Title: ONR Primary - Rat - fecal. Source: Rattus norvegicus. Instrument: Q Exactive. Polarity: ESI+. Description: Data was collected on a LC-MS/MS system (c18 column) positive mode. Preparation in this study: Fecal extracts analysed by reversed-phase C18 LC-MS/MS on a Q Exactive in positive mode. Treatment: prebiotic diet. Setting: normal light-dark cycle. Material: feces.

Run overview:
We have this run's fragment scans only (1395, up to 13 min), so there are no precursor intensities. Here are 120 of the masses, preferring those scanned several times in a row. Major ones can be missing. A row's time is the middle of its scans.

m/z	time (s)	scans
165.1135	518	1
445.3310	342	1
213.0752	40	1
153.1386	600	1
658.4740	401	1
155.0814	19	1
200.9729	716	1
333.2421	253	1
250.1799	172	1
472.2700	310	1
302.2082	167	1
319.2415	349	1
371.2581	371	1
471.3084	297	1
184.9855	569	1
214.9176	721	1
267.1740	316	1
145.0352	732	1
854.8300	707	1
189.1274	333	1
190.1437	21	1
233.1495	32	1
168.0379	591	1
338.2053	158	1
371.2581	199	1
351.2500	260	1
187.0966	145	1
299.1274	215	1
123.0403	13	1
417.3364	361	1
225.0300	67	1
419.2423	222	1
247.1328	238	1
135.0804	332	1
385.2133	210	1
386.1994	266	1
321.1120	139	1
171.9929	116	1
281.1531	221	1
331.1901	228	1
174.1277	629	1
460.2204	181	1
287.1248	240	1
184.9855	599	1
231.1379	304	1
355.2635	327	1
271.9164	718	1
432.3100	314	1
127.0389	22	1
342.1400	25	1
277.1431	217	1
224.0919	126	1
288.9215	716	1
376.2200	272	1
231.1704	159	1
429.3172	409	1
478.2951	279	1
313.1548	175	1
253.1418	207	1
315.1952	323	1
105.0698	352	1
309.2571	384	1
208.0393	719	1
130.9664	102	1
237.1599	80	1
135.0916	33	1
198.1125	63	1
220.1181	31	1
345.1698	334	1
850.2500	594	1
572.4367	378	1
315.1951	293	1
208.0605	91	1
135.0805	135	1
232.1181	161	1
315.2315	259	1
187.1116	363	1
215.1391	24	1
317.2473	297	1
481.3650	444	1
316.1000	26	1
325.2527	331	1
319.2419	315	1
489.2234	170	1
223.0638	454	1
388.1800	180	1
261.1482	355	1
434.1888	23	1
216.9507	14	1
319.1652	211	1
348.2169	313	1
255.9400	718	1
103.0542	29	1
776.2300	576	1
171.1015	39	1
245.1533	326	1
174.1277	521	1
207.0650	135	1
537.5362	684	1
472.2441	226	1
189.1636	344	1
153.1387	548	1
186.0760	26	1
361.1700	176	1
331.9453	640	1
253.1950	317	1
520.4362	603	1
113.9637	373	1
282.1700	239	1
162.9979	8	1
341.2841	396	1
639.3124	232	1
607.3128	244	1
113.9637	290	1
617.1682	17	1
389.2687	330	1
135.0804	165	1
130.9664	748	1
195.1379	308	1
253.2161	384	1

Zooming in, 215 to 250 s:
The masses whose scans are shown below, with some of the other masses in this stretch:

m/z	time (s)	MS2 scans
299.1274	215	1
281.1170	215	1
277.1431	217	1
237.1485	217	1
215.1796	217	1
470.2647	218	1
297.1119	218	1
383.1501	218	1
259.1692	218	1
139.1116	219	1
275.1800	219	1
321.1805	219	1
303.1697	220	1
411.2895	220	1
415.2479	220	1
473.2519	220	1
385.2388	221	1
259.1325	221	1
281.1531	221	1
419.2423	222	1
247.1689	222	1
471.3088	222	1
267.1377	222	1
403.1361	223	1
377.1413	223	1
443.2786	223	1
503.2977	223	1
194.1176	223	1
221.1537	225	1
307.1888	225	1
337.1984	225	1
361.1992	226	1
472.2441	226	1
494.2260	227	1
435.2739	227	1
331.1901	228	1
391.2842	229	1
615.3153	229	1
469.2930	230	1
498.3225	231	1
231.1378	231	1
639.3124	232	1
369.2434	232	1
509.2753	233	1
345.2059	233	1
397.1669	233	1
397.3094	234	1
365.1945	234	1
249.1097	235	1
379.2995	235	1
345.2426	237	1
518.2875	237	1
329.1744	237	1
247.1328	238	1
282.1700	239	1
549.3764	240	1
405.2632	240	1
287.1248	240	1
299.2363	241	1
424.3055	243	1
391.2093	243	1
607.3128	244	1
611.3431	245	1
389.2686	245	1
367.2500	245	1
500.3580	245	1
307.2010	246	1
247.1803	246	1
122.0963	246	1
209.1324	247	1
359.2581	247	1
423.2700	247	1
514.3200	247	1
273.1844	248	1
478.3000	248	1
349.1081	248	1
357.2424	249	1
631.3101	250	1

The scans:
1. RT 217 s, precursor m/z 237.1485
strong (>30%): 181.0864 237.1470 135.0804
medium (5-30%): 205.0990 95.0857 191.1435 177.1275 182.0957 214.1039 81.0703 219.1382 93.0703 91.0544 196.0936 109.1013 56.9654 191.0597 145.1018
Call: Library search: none. Formula candidates: C14H21O3+, score 0.85. Assuming C14H21O3+: peaks explained: 219.1382 C14H19O2+, 191.1435 C13H19O+, 181.0864 C10H13O3+, 177.1275 C12H17O+, 145.1018 C11H13+, 135.0804 C9H11O+, 109.1013 C8H13+, 95.0857 C7H11+, 93.0703 C7H9+, 91.0544 C7H7+, 81.0703 C6H9+. Precursor loses H2O to 219.1382, CH2O2 to 191.1435, C4H8 to 181.0864, C2H4O2 to 177.1275.

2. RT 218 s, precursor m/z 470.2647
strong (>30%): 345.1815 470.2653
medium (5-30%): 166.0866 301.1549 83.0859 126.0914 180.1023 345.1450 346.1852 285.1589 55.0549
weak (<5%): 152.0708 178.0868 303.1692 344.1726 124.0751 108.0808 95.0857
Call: Tentative composition C26H36N3O5+. May be an in-source fragment. Confidence 0.88.
Peak formulas, by exact mass:
- m/z 55.0549 C4H7+
- m/z 83.0859 C6H11+
- m/z 126.0914 C7H12NO+
- m/z 166.0866 C9H12NO2+
- m/z 180.1023 C10H14NO2+
- m/z 285.1589 C17H21N2O2+ (loss of C9H15NO3)
- m/z 301.1549 C17H21N2O3+ (loss of C9H15NO2)
- m/z 345.1450 C18H21N2O5+ (loss of C8H15N)
- m/z 345.1815 C19H25N2O4+ (loss of C7H11NO)
- m/z 470.2653 C26H36N3O5+ precursor

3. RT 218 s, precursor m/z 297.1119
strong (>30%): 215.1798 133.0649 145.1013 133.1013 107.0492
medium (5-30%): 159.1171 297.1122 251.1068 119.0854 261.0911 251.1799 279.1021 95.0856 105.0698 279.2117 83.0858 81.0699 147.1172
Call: Tentative composition C18H17O4+. Confidence 0.78.
Peak formulas, by exact mass:
- m/z 81.0699 C6H9+
- m/z 83.0858 C6H11+
- m/z 95.0856 C7H11+
- m/z 105.0698 C8H9+ (loss of C10H8O4)
- m/z 107.0492 C7H7O+ (loss of C11H10O3)
- m/z 119.0854 C9H11+ (loss of C9H6O4)
- m/z 133.0649 C9H9O+ (loss of C9H8O3)
- m/z 133.1013 C10H13+ (loss of C8H4O4)
- m/z 145.1013 C11H13+ (loss of C7H4O4)
- m/z 251.1068 C17H15O2+ (loss of CH2O2)
- m/z 261.0911 C18H13O2+ (loss of 2 H2O)
- m/z 279.1021 C18H15O3+ (loss of H2O)
- m/z 297.1122 C18H17O4+ precursor
Candidates for C18H18O5 [M+H-H2O]+, with the chance of each:
- 4-Hydroxyenterolactone, O=C1OCC(Cc2cccc(O)c2)C1Cc1ccc(O)c(O)c1 (0.06)
- 5-Hydroxyenterolactone, O=C1OCC(Cc2cccc(O)c2)C1Cc1cc(O)cc(O)c1 (0.04)
- none of these (0.90)

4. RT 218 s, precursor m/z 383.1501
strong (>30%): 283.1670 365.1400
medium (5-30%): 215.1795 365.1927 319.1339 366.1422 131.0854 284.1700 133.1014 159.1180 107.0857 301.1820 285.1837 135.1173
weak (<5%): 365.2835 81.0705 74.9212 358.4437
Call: Tentative composition C17H28NaO6S+. Confidence 0.64.
Peak formulas, by exact mass:
- m/z 81.0705 C6H9+
- m/z 107.0857 C8H11+
- m/z 131.0854 C10H11+
- m/z 133.1014 C10H13+
- m/z 135.1173 C10H15+
- m/z 159.1180 C12H15+
- m/z 215.1795 C16H23+
- m/z 285.1837 C17H26NaO2+ (loss of H2O4S)
- m/z 319.1339 C16H24NaO3S+ (loss of CH2O2 + H2O)
- m/z 365.1400 C17H26NaO5S+ (loss of H2O)

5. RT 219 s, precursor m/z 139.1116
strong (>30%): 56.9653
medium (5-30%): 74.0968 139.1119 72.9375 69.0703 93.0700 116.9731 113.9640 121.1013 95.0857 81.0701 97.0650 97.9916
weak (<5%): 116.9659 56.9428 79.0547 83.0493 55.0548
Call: Ion formula C9H15O+; adduct and structure open. Some main peaks are unassigned, so the spectrum may be mixed.

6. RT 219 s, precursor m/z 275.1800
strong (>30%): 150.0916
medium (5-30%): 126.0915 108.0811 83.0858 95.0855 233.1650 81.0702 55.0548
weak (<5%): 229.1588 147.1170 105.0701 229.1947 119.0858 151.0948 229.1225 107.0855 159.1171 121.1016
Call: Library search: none. No formula scored well. Small ions: 126.0915 C7H12NO+, 95.0855 C7H11+, 83.0858 C6H11+, 81.0702 C6H9+, 55.0548 C4H7+.

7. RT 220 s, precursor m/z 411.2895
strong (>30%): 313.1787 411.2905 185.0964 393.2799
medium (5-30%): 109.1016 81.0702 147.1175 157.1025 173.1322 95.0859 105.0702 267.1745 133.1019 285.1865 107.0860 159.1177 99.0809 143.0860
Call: Ion formula C27H39O3+; adduct and structure open. Confidence 0.99.
Peak formulas, by exact mass:
- m/z 81.0702 C6H9+
- m/z 95.0859 C7H11+
- m/z 99.0809 C6H11O+
- m/z 105.0702 C8H9+
- m/z 107.0860 C8H11+
- m/z 109.1016 C8H13+
- m/z 133.1019 C10H13+
- m/z 143.0860 C11H11+
- m/z 147.1175 C11H15+
- m/z 159.1177 C12H15+
- m/z 173.1322 C13H17+
- m/z 185.0964 C13H13O+
- m/z 267.1745 C19H23O+ (loss of C8H16O2)
- m/z 285.1865 C19H25O2+ (loss of C8H14O)
- m/z 393.2799 C27H37O2+ (loss of H2O)
- m/z 411.2905 C27H39O3+ precursor

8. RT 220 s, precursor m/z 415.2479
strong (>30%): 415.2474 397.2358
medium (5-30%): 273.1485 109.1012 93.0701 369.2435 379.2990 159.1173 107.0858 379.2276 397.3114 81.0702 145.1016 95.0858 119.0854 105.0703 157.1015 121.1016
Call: Ion formula C25H35O5+; adduct and structure open. Confidence 0.98.
Peak formulas, by exact mass:
- m/z 81.0702 C6H9+
- m/z 93.0701 C7H9+
- m/z 95.0858 C7H11+
- m/z 105.0703 C8H9+
- m/z 107.0858 C8H11+
- m/z 109.1012 C8H13+
- m/z 119.0854 C9H11+
- m/z 121.1016 C9H13+
- m/z 145.1016 C11H13+
- m/z 157.1015 C12H13+
- m/z 159.1173 C12H15+
- m/z 273.1485 C17H21O3+ (loss of C8H14O2)
- m/z 369.2435 C24H33O3+ (loss of CH2O2)
- m/z 379.2276 C25H31O3+ (loss of 2 H2O)
- m/z 415.2474 C25H35O5+ precursor

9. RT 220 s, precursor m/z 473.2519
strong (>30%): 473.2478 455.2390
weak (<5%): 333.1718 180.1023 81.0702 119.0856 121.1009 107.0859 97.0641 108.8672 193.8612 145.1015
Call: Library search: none. No formula scored well. Small ions: 145.1015 C11H13+, 121.1009 C9H13+, 119.0856 C9H11+, 107.0859 C8H11+, 81.0702 C6H9+.

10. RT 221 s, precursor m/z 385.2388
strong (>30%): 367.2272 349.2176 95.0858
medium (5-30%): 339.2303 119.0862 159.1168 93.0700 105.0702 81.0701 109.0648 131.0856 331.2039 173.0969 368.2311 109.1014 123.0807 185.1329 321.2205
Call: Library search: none. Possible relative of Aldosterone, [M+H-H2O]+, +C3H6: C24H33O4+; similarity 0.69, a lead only. Formula candidates: C24H33O4+, score 0.83. Assuming C24H33O4+: peaks explained: 367.2272 C24H31O3+, 349.2176 C24H29O2+, 321.2205 C23H29O+, 185.1329 C14H17+, 173.0969 C12H13O+, 159.1168 C12H15+, 131.0856 C10H11+, 123.0807 C8H11O+, 119.0862 C9H11+, 109.1014 C8H13+, 109.0648 C7H9O+, 105.0702 C8H9+, 95.0858 C7H11+, 93.0700 C7H9+, 81.0701 C6H9+. Precursor loses 2 H2O to 349.2176.

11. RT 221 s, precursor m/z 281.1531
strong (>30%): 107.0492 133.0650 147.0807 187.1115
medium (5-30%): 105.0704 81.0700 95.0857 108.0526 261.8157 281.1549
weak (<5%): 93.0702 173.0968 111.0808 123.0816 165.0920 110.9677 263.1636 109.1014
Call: Ion formula C19H21O2+; adduct and structure open. Confidence 0.98.
Peak formulas, by exact mass:
- m/z 81.0700 C6H9+
- m/z 93.0702 C7H9+ (loss of C12H12O2)
- m/z 95.0857 C7H11+ (loss of C12H10O2)
- m/z 105.0704 C8H9+ (loss of C11H12O2)
- m/z 107.0492 C7H7O+ (loss of C12H14O)
- m/z 111.0808 C7H11O+ (loss of C12H10O)
- m/z 123.0816 C8H11O+ (loss of C11H10O)
- m/z 133.0650 C9H9O+ (loss of C10H12O)
- m/z 147.0807 C10H11O+ (loss of C9H10O)
- m/z 165.0920 C10H13O2+ (loss of C9H8)
- m/z 173.0968 C12H13O+ (loss of C7H8O)
- m/z 187.1115 C13H15O+ (loss of C6H6O)
- m/z 281.1549 C19H21O2+ precursor

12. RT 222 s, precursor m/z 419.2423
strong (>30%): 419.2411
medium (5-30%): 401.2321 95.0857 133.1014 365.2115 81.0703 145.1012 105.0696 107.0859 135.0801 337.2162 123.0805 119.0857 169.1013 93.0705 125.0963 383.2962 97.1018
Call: Ion formula C24H35O6+; adduct and structure open. Confidence 0.95.
Peak formulas, by exact mass:
- m/z 81.0703 C6H9+
- m/z 93.0705 C7H9+
- m/z 95.0857 C7H11+
- m/z 97.1018 C7H13+
- m/z 105.0696 C8H9+
- m/z 107.0859 C8H11+
- m/z 119.0857 C9H11+
- m/z 123.0805 C8H11O+
- m/z 125.0963 C8H13O+
- m/z 133.1014 C10H13+
- m/z 135.0801 C9H11O+
- m/z 145.1012 C11H13+
- m/z 169.1013 C13H13+
- m/z 337.2162 C23H29O2+
- m/z 365.2115 C24H29O3+ (loss of 3 H2O)
- m/z 401.2321 C24H33O5+ (loss of H2O)
- m/z 419.2411 C24H35O6+ precursor

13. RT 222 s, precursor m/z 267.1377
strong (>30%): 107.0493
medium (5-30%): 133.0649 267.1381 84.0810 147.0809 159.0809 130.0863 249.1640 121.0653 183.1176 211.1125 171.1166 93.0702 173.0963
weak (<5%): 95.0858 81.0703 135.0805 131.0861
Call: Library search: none. No formula scored well. Small ions: 171.1166 C13H15+, 130.0863 C6H12NO2+, 121.0653 C8H9O+, 107.0493 C7H7O+, 93.0702 C7H9+, 84.0810 C5H10N+.

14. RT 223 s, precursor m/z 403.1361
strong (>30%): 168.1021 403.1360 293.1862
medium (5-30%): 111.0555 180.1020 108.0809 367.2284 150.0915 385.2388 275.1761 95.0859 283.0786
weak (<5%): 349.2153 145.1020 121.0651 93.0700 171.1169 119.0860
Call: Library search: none. No formula scored well. Small ions: 150.0915 C9H12NO+, 111.0555 C5H7N2O+, 108.0809 C7H10N+, 95.0859 C7H11+.

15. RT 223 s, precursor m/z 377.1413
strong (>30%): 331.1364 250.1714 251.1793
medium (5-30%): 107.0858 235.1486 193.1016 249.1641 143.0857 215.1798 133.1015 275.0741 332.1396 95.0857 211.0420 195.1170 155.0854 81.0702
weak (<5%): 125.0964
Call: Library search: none. Formula candidates: C20H25O5S+, score 0.90. Assuming C20H25O5S+: fragments: 331.1364 C19H23O3S+, 275.0741 C15H15O3S+, 251.1793 C19H23+, 249.1641 C19H21+, 235.1486 C18H19+, 215.1798 C16H23+, 211.0420 C10H11O3S+, 195.1170 C15H15+, 193.1016 C15H13+, 155.0854 C12H11+, 143.0857 C11H11+, 133.1015 C10H13+, 125.0964 C8H13O+, 107.0858 C8H11+, 95.0857 C7H11+, 81.0702 C6H9+. Precursor loses CH2O2 to 331.1364.

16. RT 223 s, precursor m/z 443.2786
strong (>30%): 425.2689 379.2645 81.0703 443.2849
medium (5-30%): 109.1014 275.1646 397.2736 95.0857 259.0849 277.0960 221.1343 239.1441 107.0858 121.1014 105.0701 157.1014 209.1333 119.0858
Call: Ion formula C27H39O5+; adduct and structure open. Confidence 1.00.
Peak formulas, by exact mass:
- m/z 81.0703 C6H9+
- m/z 95.0857 C7H11+
- m/z 105.0701 C8H9+
- m/z 107.0858 C8H11+
- m/z 109.1014 C8H13+
- m/z 119.0858 C9H11+
- m/z 121.1014 C9H13+
- m/z 157.1014 C12H13+
- m/z 209.1333 C16H17+
- m/z 239.1441 C17H19O+
- m/z 275.1646 C17H23O3+ (loss of C10H16O2)
- m/z 379.2645 C26H35O2+ (loss of CH2O2 + H2O)
- m/z 397.2736 C26H37O3+ (loss of CH2O2)
- m/z 425.2689 C27H37O4+ (loss of H2O)
- m/z 443.2849 C27H39O5+ precursor

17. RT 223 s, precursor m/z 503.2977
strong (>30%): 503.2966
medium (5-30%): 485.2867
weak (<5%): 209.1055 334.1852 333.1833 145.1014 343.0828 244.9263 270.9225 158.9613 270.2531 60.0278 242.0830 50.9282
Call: [M+Na]+ of C27H44O7; a weak lead is Ecdysterone, CC(C)(O)CCC(O)C(C)(O)C1CCC2(O)C3=CC(=O)C4CC(O)C(O)CC4(C)C3CCC12C or something close to it.

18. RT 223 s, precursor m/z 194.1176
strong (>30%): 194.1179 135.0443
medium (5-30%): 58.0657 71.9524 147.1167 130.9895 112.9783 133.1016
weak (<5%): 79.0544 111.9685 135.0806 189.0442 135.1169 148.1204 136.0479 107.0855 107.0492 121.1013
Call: C11H16NO2+; most likely C11H16NO2 as [M]+. No structure assigned. Confidence 0.78.
Peak formulas, by exact mass:
- m/z 58.0657 C3H8N+ (loss of C8H8O2)
- m/z 79.0544 C6H7+ (loss of C5H9NO2)
- m/z 133.1016 C10H13+ (loss of CH3NO2)
- m/z 135.0443 C8H7O2+ (loss of C3H9N)
- m/z 135.0806 C9H11O+ (loss of C2H5NO)
- m/z 135.1169 C10H15+ (loss of CHNO2)
- m/z 194.1179 C11H16NO2+ precursor
Candidates for C11H16NO2 [M]+, with the chance of each:
- (4-carboxyphenyl)methyl-trimethylazanium, C[N+](C)(C)Cc1ccc(C(=O)O)cc1 (0.48)
- (3-carboxyphenyl)methyl-trimethylazanium, C[N+](C)(C)Cc1cccc(C(=O)O)c1 (0.03)
- none of these (0.49)

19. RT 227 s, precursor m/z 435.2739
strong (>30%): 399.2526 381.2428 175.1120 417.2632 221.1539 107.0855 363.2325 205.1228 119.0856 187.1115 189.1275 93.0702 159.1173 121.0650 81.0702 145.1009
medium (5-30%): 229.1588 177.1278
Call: Ion formula C25H39O6+; adduct and structure open. Confidence 0.99.
Peak formulas, by exact mass:
- m/z 81.0702 C6H9+
- m/z 93.0702 C7H9+
- m/z 107.0855 C8H11+
- m/z 119.0856 C9H11+
- m/z 121.0650 C8H9O+
- m/z 145.1009 C11H13+
- m/z 159.1173 C12H15+
- m/z 175.1120 C12H15O+
- m/z 177.1278 C12H17O+
- m/z 187.1115 C13H15O+
- m/z 189.1275 C13H17O+
- m/z 205.1228 C13H17O2+
- m/z 221.1539 C14H21O2+
- m/z 229.1588 C16H21O+
- m/z 363.2325 C25H31O2+
- m/z 381.2428 C25H33O3+ (loss of 3 H2O)
- m/z 399.2526 C25H35O4+ (loss of 2 H2O)
- m/z 417.2632 C25H37O5+ (loss of H2O)

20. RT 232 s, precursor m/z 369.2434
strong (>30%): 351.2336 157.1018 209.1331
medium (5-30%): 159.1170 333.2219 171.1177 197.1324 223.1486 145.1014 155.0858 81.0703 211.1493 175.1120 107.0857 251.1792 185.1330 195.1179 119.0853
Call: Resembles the [M+H-2H2O]+ spectrum of 3-alpha-7-beta-12-keto (CC(CCC(=O)O)C1CCC2C3C(O)CC4CC(O)CCC4(C)C3CC(=O)C12C, m/z 371.2581); the precursor differs by -H2. 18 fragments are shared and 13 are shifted. Ion formula C24H33O3+. The scaffold is a hypothesis.
Peak formulas, by exact mass:
- m/z 107.0857 C8H11+
- m/z 119.0853 C9H11+
- m/z 145.1014 C11H13+
- m/z 155.0858 C12H11+
- m/z 157.1018 C12H13+
- m/z 159.1170 C12H15+
- m/z 171.1177 C13H15+ (loss of C11H18O3)
- m/z 185.1330 C14H17+ (loss of C10H16O3)
- m/z 195.1179 C15H15+ (loss of C9H18O3)
- m/z 197.1324 C15H17+ (loss of C9H16O3)
- m/z 209.1331 C16H17+ (loss of C8H16O3)
- m/z 211.1493 C16H19+ (loss of C8H14O3)
- m/z 223.1486 C17H19+ (loss of C7H14O3)
- m/z 251.1792 C19H23+ (loss of C5H10O3)
- m/z 333.2219 C24H29O+ (loss of 2 H2O)
- m/z 351.2336 C24H31O2+ (loss of H2O)

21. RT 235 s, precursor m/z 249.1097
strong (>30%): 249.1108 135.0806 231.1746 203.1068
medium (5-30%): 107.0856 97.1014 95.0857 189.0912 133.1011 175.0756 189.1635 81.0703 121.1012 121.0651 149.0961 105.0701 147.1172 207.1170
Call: Ion formula C12H18NaO4+; adduct and structure open. This ion alone may not settle the call. Confidence 0.98.
Peak formulas, by exact mass:
- m/z 81.0703 C6H9+ (loss of C6H9NaO4)
- m/z 95.0857 C7H11+ (loss of C5H7NaO4)
- m/z 97.1014 C7H13+ (loss of C5H5NaO4)
- m/z 105.0701 C8H9+ (loss of C4H9NaO4)
- m/z 107.0856 C8H11+ (loss of C4H7NaO4)
- m/z 121.0651 C8H9O+ (loss of C4H9NaO3)
- m/z 121.1012 C9H13+ (loss of C3H5NaO4)
- m/z 133.1011 C10H13+ (loss of C2H5NaO4)
- m/z 135.0806 C9H11O+ (loss of C3H7NaO3)
- m/z 147.1172 C11H15+ (loss of CH3NaO4)
- m/z 149.0961 C10H13O+ (loss of C2H5NaO3)
- m/z 175.0756 C11H11O2+
- m/z 189.0912 C12H13O2+
- m/z 249.1108 C12H18NaO4+ precursor

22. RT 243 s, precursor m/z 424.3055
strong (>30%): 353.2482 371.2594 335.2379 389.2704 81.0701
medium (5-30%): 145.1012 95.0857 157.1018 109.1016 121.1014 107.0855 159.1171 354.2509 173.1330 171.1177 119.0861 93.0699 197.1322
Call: [M+NH4]+ of C24H38O5; probably CC(CCC(=O)O)C1CCC2C3C(=O)C(O)C4CC(O)CCC4(C)C3CCC12C or a near isomer. Confidence 0.73.
Peak formulas, by exact mass:
- m/z 81.0701 C6H9+
- m/z 93.0699 C7H9+
- m/z 95.0857 C7H11+
- m/z 107.0855 C8H11+
- m/z 109.1016 C8H13+
- m/z 119.0861 C9H11+
- m/z 121.1014 C9H13+
- m/z 145.1012 C11H13+
- m/z 157.1018 C12H13+
- m/z 159.1171 C12H15+
- m/z 171.1177 C13H15+
- m/z 173.1330 C13H17+
- m/z 197.1322 C15H17+
- m/z 335.2379 C24H31O+
- m/z 353.2482 C24H33O2+
- m/z 371.2594 C24H35O3+ (loss of 2 H2O + NH3)
- m/z 389.2704 C24H37O4+ (loss of H2O + NH3)

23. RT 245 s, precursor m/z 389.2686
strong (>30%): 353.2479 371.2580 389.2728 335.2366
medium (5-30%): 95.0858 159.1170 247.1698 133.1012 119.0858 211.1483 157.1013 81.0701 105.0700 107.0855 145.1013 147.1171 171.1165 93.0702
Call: Elutes with scan 22, and together they fit one molecule, C24H38O5, as [M+NH4]+ there and [M+H-H2O]+ here. So this ion is probably C24H37O4+.
Peak formulas, by exact mass:
- m/z 81.0701 C6H9+
- m/z 93.0702 C7H9+
- m/z 95.0858 C7H11+
- m/z 105.0700 C8H9+
- m/z 107.0855 C8H11+
- m/z 119.0858 C9H11+
- m/z 133.1012 C10H13+
- m/z 145.1013 C11H13+
- m/z 147.1171 C11H15+
- m/z 157.1013 C12H13+
- m/z 159.1170 C12H15+
- m/z 171.1165 C13H15+
- m/z 211.1483 C16H19+ (loss of C8H18O4)
- m/z 247.1698 C16H23O2+ (loss of C8H14O2)
- m/z 335.2366 C24H31O+ (loss of 3 H2O)
- m/z 353.2479 C24H33O2+ (loss of 2 H2O)
- m/z 371.2580 C24H35O3+ (loss of H2O)
- m/z 389.2728 C24H37O4+ precursor

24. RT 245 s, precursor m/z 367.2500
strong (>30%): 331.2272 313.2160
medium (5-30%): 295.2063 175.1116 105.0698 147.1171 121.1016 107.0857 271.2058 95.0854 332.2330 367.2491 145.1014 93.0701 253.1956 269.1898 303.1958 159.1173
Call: C21H35O5+; most likely C21H34O5 as [M+H]+. No structure assigned. Confidence 0.95.
Peak formulas, by exact mass:
- m/z 93.0701 C7H9+
- m/z 95.0854 C7H11+
- m/z 105.0698 C8H9+
- m/z 107.0857 C8H11+
- m/z 121.1016 C9H13+
- m/z 145.1014 C11H13+
- m/z 147.1171 C11H15+
- m/z 159.1173 C12H15+
- m/z 175.1116 C12H15O+ (loss of C9H20O4)
- m/z 253.1956 C19H25+
- m/z 269.1898 C19H25O+
- m/z 271.2058 C19H27O+
- m/z 295.2063 C21H27O+
- m/z 303.1958 C19H27O3+
- m/z 313.2160 C21H29O2+ (loss of 3 H2O)
- m/z 331.2272 C21H31O3+ (loss of 2 H2O)
- m/z 367.2491 C21H35O5+ precursor
Candidates for C21H34O5 [M+H]+, with the chance of each:
- Cortolone, CC12CCC(O)CC1CCC1C2C(=O)CC2(C)C1CCC2(O)C(O)CO (0.25)
- CC12CC(=O)C3C(CCC4C(O)C(O)CCC43C)C1CCC2C(O)CO (in silico) (0.03)
- none of these (0.72)

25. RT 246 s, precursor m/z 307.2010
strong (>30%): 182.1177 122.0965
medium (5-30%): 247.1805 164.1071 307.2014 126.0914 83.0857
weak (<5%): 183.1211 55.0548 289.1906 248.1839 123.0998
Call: Tentative composition C17H27N2O3+. Confidence 0.51.
Peak formulas, by exact mass:
- m/z 83.0857 C6H11+
- m/z 122.0965 C8H12N+ (loss of C9H15NO3)
- m/z 126.0914 C7H12NO+ (loss of C10H15NO2)
- m/z 164.1071 C10H14NO+ (loss of C7H13NO2)
- m/z 182.1177 C10H16NO2+ (loss of C7H11NO)
- m/z 247.1805 C15H23N2O+ (loss of C2H4O2)
- m/z 307.2014 C17H27N2O3+ precursor

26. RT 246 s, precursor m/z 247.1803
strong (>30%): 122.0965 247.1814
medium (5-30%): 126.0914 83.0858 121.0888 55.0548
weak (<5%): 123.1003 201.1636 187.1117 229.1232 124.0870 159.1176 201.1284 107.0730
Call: Ion formula C15H23N2O+; adduct and structure open. Confidence 0.98.
Peak formulas, by exact mass:
- m/z 55.0548 C4H7+ (loss of C11H16N2O)
- m/z 83.0858 C6H11+ (loss of C9H12N2O)
- m/z 122.0965 C8H12N+ (loss of C7H11NO)
- m/z 126.0914 C7H12NO+ (loss of C8H11N)
- m/z 247.1814 C15H23N2O+ precursor

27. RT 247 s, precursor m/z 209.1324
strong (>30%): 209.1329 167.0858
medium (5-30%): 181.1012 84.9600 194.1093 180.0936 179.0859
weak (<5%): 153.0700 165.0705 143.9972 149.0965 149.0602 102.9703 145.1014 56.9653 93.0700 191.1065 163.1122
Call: Tentative composition C16H17+. Confidence 0.70.
Peak formulas, by exact mass:
- m/z 145.1014 C11H13+ (loss of C5H4)
- m/z 153.0700 C12H9+ (loss of C4H8)
- m/z 165.0705 C13H9+ (loss of C3H8)
- m/z 167.0858 C13H11+ (loss of C3H6)
- m/z 179.0859 C14H11+ (loss of C2H6)
- m/z 180.0936 C14H12+•
- m/z 181.1012 C14H13+ (loss of C2H4)
- m/z 194.1093 C15H14+•
- m/z 209.1329 C16H17+ precursor

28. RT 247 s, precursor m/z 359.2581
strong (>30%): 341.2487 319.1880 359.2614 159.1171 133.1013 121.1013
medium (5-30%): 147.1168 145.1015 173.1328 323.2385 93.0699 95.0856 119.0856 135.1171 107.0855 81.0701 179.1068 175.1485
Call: Ion formula C23H35O3+; adduct and structure open. Confidence 1.00.
Peak formulas, by exact mass:
- m/z 81.0701 C6H9+
- m/z 93.0699 C7H9+
- m/z 95.0856 C7H11+
- m/z 107.0855 C8H11+
- m/z 119.0856 C9H11+
- m/z 121.1013 C9H13+
- m/z 133.1013 C10H13+
- m/z 135.1171 C10H15+
- m/z 145.1015 C11H13+
- m/z 147.1168 C11H15+
- m/z 159.1171 C12H15+
- m/z 173.1328 C13H17+ (loss of C10H18O3)
- m/z 175.1485 C13H19+ (loss of C10H16O3)
- m/z 179.1068 C11H15O2+ (loss of C12H20O)
- m/z 323.2385 C23H31O+ (loss of 2 H2O)
- m/z 341.2487 C23H33O2+ (loss of H2O)
- m/z 359.2614 C23H35O3+ precursor
Candidates, with the chance of each:
- Norhyocholic acid, CC(CC(=O)O)C1CCC2C3C(O)C(O)C4CC(O)CCC4(C)C3CCC12C as [M+H-2H2O]+ (0.44)
- CC12CCC(O)CC1=CCC1C2CCC2(C)C(C3COC(=O)C3)CCC12 as [M+H]+ (0.06)
- none of these (0.50)

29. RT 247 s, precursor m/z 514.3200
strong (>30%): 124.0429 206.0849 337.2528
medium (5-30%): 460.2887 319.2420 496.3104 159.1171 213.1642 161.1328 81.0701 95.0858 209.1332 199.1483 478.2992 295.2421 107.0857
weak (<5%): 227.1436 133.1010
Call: [M+H]+ of C27H47NO6S; a weak lead is CC(CCC(=O)NCCS(C)(=O)=O)C1CCC2C3C(O)CC4CC(O)CCC4(C)C3CC(O)C12C or something close to it. Confidence 0.52.
Peak formulas, by exact mass:
- m/z 81.0701 C6H9+
- m/z 95.0858 C7H11+
- m/z 107.0857 C8H11+
- m/z 124.0429 C3H10NO2S+
- m/z 133.1010 C10H13+
- m/z 159.1171 C12H15+
- m/z 161.1328 C12H17+
- m/z 199.1483 C15H19+
- m/z 206.0849 C8H16NO3S+
- m/z 209.1332 C16H17+
- m/z 213.1642 C16H21+
- m/z 227.1436 C16H19O+
- m/z 319.2420 C24H31+
- m/z 337.2528 C24H33O+
- m/z 460.2887 C27H42NO3S+ (loss of 3 H2O)
- m/z 478.2992 C27H44NO4S+ (loss of 2 H2O)
- m/z 496.3104 C27H46NO5S+ (loss of H2O)
Candidates for C27H47NO6S [M+H]+, with the chance of each:
- CC(CCC(=O)NCCS(C)(=O)=O)C1CCC2C3C(O)CC4CC(O)CCC4(C)C3CC(O)C12C (0.25)
- CC(CCC(=O)NCCS(C)(=O)=O)C1CCC2C3C(O)C(O)C4CC(O)CCC4(C)C3CCC12C (in silico) (0.06)
- none of these (0.69)

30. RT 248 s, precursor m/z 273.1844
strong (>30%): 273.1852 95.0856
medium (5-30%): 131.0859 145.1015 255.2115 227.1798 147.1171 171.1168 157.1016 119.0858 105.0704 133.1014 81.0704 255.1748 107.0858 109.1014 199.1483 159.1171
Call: Ion formula C18H25O2+; adduct and structure open. Confidence 1.00.
Peak formulas, by exact mass:
- m/z 81.0704 C6H9+ (loss of C12H16O2)
- m/z 95.0856 C7H11+ (loss of C11H14O2)
- m/z 105.0704 C8H9+ (loss of C10H16O2)
- m/z 107.0858 C8H11+ (loss of C10H14O2)
- m/z 109.1014 C8H13+ (loss of C10H12O2)
- m/z 119.0858 C9H11+ (loss of C9H14O2)
- m/z 131.0859 C10H11+ (loss of C8H14O2)
- m/z 133.1014 C10H13+ (loss of C8H12O2)
- m/z 145.1015 C11H13+ (loss of C7H12O2)
- m/z 147.1171 C11H15+ (loss of C7H10O2)
- m/z 157.1016 C12H13+ (loss of C6H12O2)
- m/z 159.1171 C12H15+ (loss of C6H10O2)
- m/z 171.1168 C13H15+ (loss of C5H10O2)
- m/z 199.1483 C15H19+ (loss of C3H6O2)
- m/z 227.1798 C17H23+ (loss of CH2O2)
- m/z 255.1748 C18H23O+ (loss of H2O)
- m/z 273.1852 C18H25O2+ precursor

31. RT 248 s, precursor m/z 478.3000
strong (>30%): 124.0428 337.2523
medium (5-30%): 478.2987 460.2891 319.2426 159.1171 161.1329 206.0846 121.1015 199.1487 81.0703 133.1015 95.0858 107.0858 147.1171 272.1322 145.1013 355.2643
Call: Comes out with scan 29, and the two masses fit one molecule, C27H47NO6S, as [M+H]+ there and [M+H-2H2O]+ here. That would make the ion C27H44NO4S+.
Peak formulas, by exact mass:
- m/z 81.0703 C6H9+
- m/z 95.0858 C7H11+
- m/z 107.0858 C8H11+
- m/z 121.1015 C9H13+
- m/z 124.0428 C3H10NO2S+
- m/z 133.1015 C10H13+
- m/z 145.1013 C11H13+
- m/z 147.1171 C11H15+
- m/z 159.1171 C12H15+
- m/z 161.1329 C12H17+
- m/z 199.1487 C15H19+
- m/z 206.0846 C8H16NO3S+
- m/z 319.2426 C24H31+
- m/z 337.2523 C24H33O+
- m/z 355.2643 C24H35O2+ (loss of C3H9NO2S)
- m/z 460.2891 C27H42NO3S+ (loss of H2O)
- m/z 478.2987 C27H44NO4S+ precursor

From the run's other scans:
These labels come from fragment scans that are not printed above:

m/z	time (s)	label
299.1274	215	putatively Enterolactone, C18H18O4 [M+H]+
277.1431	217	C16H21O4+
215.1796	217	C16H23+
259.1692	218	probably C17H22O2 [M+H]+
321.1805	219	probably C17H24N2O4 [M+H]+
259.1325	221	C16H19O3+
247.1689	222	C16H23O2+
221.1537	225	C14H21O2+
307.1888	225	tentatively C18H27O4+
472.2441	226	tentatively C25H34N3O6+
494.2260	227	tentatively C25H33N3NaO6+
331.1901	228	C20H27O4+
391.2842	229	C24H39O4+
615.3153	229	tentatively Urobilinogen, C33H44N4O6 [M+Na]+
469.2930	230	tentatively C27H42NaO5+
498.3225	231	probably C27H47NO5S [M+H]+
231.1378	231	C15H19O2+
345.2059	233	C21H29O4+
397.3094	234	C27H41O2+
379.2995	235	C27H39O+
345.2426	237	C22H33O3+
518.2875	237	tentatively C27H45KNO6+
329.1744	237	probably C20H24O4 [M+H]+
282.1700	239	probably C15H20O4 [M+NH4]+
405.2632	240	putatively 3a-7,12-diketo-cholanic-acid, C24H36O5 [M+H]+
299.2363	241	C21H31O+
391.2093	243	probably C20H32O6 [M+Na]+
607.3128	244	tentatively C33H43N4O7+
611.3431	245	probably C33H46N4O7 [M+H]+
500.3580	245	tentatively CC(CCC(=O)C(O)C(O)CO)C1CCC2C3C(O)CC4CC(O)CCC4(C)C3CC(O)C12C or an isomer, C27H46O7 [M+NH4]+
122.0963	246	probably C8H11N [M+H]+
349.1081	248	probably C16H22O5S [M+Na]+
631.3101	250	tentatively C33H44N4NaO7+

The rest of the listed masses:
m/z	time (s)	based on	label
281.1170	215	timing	probably [M+H-H2O]+ of the molecule that gives 299.1274 (putatively Enterolactone)
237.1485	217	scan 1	unlabelled
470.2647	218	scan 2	tentatively C26H36N3O5+
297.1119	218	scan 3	tentatively C18H17O4+
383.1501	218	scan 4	tentatively C17H28NaO6S+
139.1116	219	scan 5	probably C9H15O+ (the spectrum may be mixed)
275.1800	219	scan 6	unlabelled
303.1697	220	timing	probably [M+H-H2O]+ of the molecule that gives 321.1805 (C17H24N2O4)
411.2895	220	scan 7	C27H39O3+
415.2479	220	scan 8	C25H35O5+
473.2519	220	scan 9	unlabelled
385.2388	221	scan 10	unlabelled
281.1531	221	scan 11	C19H21O2+
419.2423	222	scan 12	C24H35O6+
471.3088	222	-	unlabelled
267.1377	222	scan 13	unlabelled
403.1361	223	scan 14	unlabelled
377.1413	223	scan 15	unlabelled
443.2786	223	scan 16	C27H39O5+
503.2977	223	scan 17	tentatively Ecdysterone or an isomer, C27H44O7 [M+Na]+
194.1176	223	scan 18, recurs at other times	probably C11H16NO2 [M]+ (perhaps background, or a peak's tail)
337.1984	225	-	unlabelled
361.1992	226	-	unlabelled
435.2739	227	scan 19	C25H39O6+
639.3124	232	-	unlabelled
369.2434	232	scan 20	C24H33O3+
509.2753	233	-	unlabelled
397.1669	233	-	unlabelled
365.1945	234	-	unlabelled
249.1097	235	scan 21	probably C12H18NaO4+
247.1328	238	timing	probably [M+H-H2O]+ of the molecule that gives 282.1700 (C15H20O4)
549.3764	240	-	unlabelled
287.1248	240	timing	probably [M+Na]+ of the molecule that gives 282.1700 (C15H20O4)
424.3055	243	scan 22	likely CC(CCC(=O)O)C1CCC2C3C(=O)C(O)C4CC(O)CCC4(C)C3CCC12C or an isomer, C24H38O5 [M+NH4]+
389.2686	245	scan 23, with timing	probably [M+H-H2O]+ of the molecule that gives 424.3055 (C24H38O5)
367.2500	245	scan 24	probably C21H34O5 [M+H]+
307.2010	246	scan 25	tentatively C17H27N2O3+
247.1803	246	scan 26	C15H23N2O+
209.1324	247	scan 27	tentatively C16H17+
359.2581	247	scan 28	C23H35O3+
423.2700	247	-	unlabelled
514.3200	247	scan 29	tentatively CC(CCC(=O)NCCS(C)(=O)=O)C1CCC2C3C(O)CC4CC(O)CCC4(C)C3CC(O)C12C or an isomer, C27H47NO6S [M+H]+
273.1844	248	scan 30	C18H25O2+
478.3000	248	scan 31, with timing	probably [M+H-2H2O]+ of the molecule that gives 514.3200 (C27H47NO6S)
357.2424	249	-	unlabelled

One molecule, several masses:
- At 215 s, 2 masses probably come from one molecule, putatively Enterolactone (C18H18O4): 299.1274 [M+H]+ and 281.1170 [M+H-H2O]+.
- At 219 s, 2 masses probably come from one molecule, C17H24N2O4: 321.1805 [M+H]+ and 303.1697 [M+H-H2O]+.
- At 239 s, 3 masses probably come from one molecule, C15H20O4: 282.1700 [M+NH4]+, 287.1248 [M+Na]+ and 247.1328 [M+H-H2O]+.
- At 243 s, 2 masses probably come from one molecule, likely CC(CCC(=O)O)C1CCC2C3C(=O)C(O)C4CC(O)CCC4(C)C3CCC12C or an isomer (C24H38O5): 424.3055 [M+NH4]+ and 389.2686 [M+H-H2O]+.
- At 247 s, 2 masses probably come from one molecule, tentatively CC(CCC(=O)NCCS(C)(=O)=O)C1CCC2C3C(O)CC4CC(O)CCC4(C)C3CC(O)C12C or an isomer (C27H47NO6S): 514.3200 [M+H]+ and 478.3000 [M+H-2H2O]+.